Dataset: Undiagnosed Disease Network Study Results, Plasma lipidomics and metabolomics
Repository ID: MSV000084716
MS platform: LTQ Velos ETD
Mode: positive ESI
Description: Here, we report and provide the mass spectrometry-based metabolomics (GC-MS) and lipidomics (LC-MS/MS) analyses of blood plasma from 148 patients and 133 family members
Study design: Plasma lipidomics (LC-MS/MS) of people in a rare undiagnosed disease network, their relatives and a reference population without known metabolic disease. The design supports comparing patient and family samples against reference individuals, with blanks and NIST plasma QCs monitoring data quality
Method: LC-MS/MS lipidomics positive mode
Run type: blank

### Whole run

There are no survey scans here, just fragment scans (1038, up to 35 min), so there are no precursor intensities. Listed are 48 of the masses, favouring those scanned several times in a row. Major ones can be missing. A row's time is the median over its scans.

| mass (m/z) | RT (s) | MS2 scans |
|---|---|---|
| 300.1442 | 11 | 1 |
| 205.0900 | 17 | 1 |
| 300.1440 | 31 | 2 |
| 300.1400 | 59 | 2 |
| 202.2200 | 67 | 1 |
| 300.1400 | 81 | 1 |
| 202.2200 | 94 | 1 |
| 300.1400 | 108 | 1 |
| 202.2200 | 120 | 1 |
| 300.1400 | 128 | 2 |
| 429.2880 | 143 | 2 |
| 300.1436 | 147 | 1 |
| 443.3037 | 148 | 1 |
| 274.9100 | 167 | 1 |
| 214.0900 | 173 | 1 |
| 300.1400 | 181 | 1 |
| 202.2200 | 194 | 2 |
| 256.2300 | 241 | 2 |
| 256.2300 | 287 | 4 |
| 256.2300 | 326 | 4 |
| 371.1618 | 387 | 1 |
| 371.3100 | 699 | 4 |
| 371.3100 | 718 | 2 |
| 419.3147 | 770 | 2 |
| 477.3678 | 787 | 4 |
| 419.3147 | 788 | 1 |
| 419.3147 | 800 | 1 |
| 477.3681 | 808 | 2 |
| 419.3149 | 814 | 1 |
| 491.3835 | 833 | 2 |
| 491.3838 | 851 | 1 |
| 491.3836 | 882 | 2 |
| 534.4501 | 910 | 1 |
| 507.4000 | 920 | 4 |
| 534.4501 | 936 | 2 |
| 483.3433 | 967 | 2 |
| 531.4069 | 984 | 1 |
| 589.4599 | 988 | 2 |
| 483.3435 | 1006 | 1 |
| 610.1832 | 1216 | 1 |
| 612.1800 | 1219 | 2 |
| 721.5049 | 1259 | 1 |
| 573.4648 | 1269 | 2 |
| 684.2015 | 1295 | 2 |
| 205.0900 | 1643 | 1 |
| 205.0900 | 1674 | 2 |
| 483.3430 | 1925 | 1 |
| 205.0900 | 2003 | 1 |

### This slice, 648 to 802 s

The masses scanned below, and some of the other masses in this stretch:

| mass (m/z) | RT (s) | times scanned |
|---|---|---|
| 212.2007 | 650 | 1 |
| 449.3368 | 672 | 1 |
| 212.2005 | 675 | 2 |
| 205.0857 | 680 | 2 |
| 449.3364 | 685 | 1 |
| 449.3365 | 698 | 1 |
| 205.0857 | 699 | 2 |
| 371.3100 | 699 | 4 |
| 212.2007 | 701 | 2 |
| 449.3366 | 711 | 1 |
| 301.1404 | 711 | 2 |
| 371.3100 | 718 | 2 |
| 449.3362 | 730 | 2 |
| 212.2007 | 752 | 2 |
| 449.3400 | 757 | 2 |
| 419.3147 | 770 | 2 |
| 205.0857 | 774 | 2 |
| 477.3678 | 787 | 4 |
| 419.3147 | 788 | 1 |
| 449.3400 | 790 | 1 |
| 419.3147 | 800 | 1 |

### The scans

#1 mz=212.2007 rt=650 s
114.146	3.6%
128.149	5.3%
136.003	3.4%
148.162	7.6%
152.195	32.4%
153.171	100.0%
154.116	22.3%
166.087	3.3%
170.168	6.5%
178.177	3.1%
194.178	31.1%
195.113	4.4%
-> Best ion formula, uncertain: C13H26NO+. Much of the strong signal is not assigned to this ion.

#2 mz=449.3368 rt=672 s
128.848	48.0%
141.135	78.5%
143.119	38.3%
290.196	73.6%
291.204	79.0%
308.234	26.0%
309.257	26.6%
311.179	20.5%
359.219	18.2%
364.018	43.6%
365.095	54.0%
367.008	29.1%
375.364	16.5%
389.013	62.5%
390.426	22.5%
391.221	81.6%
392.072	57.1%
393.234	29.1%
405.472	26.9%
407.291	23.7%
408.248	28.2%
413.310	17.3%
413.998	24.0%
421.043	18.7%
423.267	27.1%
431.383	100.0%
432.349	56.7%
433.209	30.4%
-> Best ion formula, uncertain: C26H45N2O4+. A better scan would help confirm this. Much of the strong signal is not assigned to this ion.

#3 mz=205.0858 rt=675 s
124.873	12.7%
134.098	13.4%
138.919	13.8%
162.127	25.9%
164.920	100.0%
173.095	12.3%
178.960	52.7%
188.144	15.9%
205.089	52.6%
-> Ion formula C12H13O3+; adduct and structure open. A better scan would help confirm this.

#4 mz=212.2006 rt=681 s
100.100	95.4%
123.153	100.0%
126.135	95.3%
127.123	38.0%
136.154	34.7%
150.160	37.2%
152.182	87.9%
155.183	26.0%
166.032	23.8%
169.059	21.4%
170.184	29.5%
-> Best ion formula, uncertain: C13H26NO+. Much of the strong signal is not assigned to this ion.

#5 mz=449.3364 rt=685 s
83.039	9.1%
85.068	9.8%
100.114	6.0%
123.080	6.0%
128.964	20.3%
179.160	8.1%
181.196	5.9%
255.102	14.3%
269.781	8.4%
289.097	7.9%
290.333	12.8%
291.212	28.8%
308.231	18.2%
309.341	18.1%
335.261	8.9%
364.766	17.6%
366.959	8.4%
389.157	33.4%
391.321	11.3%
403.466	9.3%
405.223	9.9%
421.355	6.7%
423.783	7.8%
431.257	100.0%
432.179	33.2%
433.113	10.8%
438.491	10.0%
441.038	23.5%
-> Best ion formula, uncertain: C26H45N2O4+. A better scan would help confirm this. Much of the strong signal is not assigned to this ion.

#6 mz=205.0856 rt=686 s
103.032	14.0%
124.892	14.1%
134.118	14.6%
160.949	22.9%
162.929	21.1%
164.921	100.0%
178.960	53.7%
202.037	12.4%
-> Likely inorganic or metal-containing ion. A better scan would help confirm this. Confidence 0.67.

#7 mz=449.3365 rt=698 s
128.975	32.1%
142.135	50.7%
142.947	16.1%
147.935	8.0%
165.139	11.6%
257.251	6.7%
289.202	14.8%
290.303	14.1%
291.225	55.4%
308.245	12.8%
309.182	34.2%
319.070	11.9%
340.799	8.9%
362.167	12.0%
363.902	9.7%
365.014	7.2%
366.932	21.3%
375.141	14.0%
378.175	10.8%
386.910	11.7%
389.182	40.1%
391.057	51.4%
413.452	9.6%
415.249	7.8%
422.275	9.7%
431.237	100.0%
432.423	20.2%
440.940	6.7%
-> Best ion formula, uncertain: C26H45N2O4+. A better scan would help confirm this. Much of the strong signal is not assigned to this ion.

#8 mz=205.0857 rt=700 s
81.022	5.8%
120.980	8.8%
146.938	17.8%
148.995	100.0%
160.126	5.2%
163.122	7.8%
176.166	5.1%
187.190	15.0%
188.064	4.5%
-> Ion formula C12H13O3+; adduct and structure open. A better scan would help confirm this. Much of the strong signal is not assigned to this ion.

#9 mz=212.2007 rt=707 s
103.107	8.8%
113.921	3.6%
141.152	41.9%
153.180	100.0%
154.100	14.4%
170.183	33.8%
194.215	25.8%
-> Best ion formula, uncertain: C13H26NO+. Much of the strong signal is not assigned to this ion.

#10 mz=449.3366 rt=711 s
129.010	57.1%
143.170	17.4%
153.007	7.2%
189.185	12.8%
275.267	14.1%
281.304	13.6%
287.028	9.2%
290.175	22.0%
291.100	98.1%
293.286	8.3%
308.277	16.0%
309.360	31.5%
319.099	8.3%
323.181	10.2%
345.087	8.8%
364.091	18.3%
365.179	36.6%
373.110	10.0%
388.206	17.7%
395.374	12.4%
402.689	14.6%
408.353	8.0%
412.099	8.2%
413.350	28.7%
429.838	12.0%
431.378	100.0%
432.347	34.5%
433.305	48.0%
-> Best ion formula, uncertain: C26H45N2O4+. A better scan would help confirm this. Much of the strong signal is not assigned to this ion.

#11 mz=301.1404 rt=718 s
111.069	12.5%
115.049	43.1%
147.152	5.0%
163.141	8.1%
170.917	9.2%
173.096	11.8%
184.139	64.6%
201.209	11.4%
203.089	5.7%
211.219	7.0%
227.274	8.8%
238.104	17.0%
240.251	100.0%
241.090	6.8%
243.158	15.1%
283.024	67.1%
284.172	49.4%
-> Ion formula C16H22NaO4+; adduct and structure open. A better scan would help confirm this. Much of the strong signal is not assigned to this ion.

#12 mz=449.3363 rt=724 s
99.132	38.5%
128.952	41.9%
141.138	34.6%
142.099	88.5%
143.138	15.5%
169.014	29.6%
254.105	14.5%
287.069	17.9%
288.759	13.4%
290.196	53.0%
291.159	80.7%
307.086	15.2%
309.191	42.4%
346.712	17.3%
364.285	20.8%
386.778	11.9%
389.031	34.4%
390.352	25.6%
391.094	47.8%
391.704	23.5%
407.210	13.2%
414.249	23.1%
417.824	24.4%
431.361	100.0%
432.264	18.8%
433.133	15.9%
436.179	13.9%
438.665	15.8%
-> Best ion formula, uncertain: C26H45N2O4+. A better scan would help confirm this. Much of the strong signal is not assigned to this ion.

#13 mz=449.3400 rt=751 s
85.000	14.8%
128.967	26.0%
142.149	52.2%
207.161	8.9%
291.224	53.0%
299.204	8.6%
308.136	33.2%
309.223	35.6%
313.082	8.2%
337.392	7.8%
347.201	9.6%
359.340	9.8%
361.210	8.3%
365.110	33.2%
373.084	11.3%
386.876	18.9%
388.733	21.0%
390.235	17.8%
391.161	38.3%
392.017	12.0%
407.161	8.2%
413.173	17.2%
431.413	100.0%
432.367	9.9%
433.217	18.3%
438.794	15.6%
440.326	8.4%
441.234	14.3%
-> Best ion formula, uncertain: C26H45N2O4+. A better scan would help confirm this. Much of the strong signal is not assigned to this ion.

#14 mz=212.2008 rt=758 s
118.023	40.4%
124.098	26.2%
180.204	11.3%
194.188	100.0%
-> Best ion formula, uncertain: C13H26NO+.

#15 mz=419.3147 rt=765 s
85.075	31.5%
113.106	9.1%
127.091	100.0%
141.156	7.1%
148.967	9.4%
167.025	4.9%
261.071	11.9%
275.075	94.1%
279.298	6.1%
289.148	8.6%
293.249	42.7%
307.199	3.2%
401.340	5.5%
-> Ion formula C26H43O4+; adduct and structure open. A better scan would help confirm this. Much of the strong signal is not assigned to this ion.

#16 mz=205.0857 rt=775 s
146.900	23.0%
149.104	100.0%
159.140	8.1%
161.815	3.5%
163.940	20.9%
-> Best ion formula, uncertain: C12H13O3+. A better scan would help confirm this. Much of the strong signal is not assigned to this ion.

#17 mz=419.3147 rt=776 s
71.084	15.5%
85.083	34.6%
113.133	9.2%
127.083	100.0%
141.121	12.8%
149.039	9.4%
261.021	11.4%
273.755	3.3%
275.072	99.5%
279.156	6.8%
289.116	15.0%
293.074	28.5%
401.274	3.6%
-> Best ion formula, uncertain: C26H43O4+. A better scan would help confirm this. Much of the strong signal is not assigned to this ion.

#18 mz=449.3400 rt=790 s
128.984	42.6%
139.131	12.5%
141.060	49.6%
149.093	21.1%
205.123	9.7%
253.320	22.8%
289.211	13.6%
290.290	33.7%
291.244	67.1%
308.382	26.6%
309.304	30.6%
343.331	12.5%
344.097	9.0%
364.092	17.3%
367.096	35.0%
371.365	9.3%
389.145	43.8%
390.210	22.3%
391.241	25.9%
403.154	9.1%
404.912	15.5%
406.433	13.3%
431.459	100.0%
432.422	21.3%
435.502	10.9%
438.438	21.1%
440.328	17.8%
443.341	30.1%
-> Best ion formula, uncertain: C26H45N2O4+. A better scan would help confirm this. Much of the strong signal is not assigned to this ion.

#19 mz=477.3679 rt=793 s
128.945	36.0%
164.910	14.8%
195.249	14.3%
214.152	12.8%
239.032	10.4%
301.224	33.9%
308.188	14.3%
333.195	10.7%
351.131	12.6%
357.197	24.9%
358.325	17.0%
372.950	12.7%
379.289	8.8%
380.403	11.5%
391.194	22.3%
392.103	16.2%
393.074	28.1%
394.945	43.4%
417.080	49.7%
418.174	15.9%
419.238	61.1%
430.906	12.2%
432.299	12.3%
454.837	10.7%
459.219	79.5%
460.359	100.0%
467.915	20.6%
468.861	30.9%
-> Best ion formula, uncertain: C28H49N2O4+. Much of the strong signal is not assigned to this ion.

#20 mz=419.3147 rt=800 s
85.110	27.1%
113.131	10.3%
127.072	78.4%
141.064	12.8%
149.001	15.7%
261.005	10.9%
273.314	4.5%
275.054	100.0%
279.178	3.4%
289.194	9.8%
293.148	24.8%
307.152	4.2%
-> Best ion formula, uncertain: C26H43O4+. A better scan would help confirm this. Much of the strong signal is not assigned to this ion.

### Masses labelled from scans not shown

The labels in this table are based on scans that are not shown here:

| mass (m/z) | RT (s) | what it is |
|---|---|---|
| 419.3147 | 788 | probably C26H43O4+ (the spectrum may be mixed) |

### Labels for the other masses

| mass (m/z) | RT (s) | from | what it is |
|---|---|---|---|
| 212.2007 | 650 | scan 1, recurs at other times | tentatively C13H26NO+ (the spectrum may be mixed) (perhaps background, or a peak's tail) |
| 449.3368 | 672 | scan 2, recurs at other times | tentatively C26H45N2O4+ (the spectrum may be mixed) (perhaps background, or a peak's tail) |
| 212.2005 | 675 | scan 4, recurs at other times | tentatively C13H26NO+ (the spectrum may be mixed) (perhaps background, or a peak's tail) |
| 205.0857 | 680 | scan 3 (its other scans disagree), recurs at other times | probably C12H13O3+ (perhaps background, or a peak's tail) |
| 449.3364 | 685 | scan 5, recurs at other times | tentatively C26H45N2O4+ (the spectrum may be mixed) (perhaps background, or a peak's tail) |
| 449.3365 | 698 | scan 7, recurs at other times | tentatively C26H45N2O4+ (the spectrum may be mixed) (perhaps background, or a peak's tail) |
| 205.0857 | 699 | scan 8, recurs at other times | probably C12H13O3+ (the spectrum may be mixed) (perhaps background, or a peak's tail) |
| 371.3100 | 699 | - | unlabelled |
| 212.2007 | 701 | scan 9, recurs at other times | tentatively C13H26NO+ (the spectrum may be mixed) (perhaps background, or a peak's tail) |
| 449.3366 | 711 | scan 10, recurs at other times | tentatively C26H45N2O4+ (the spectrum may be mixed) (perhaps background, or a peak's tail) |
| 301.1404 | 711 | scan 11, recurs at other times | probably C16H22NaO4+ (the spectrum may be mixed) (perhaps background, or a peak's tail) |
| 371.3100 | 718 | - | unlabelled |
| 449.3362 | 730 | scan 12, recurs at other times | tentatively C26H45N2O4+ (the spectrum may be mixed) (perhaps background, or a peak's tail) |
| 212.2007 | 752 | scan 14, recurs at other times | tentatively C13H26NO+ (perhaps background, or a peak's tail) |
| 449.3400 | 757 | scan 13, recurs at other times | tentatively C26H45N2O4+ (the spectrum may be mixed) (perhaps background, or a peak's tail) |
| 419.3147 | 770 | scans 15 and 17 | probably C26H43O4+ (the spectrum may be mixed) |
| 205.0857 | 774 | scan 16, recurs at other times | tentatively C12H13O3+ (the spectrum may be mixed) (perhaps background, or a peak's tail) |
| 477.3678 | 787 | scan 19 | tentatively C28H49N2O4+ (the spectrum may be mixed) |
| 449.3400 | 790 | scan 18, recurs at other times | tentatively C26H45N2O4+ (the spectrum may be mixed) (perhaps background, or a peak's tail) |
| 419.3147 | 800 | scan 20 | tentatively C26H43O4+ (the spectrum may be mixed) |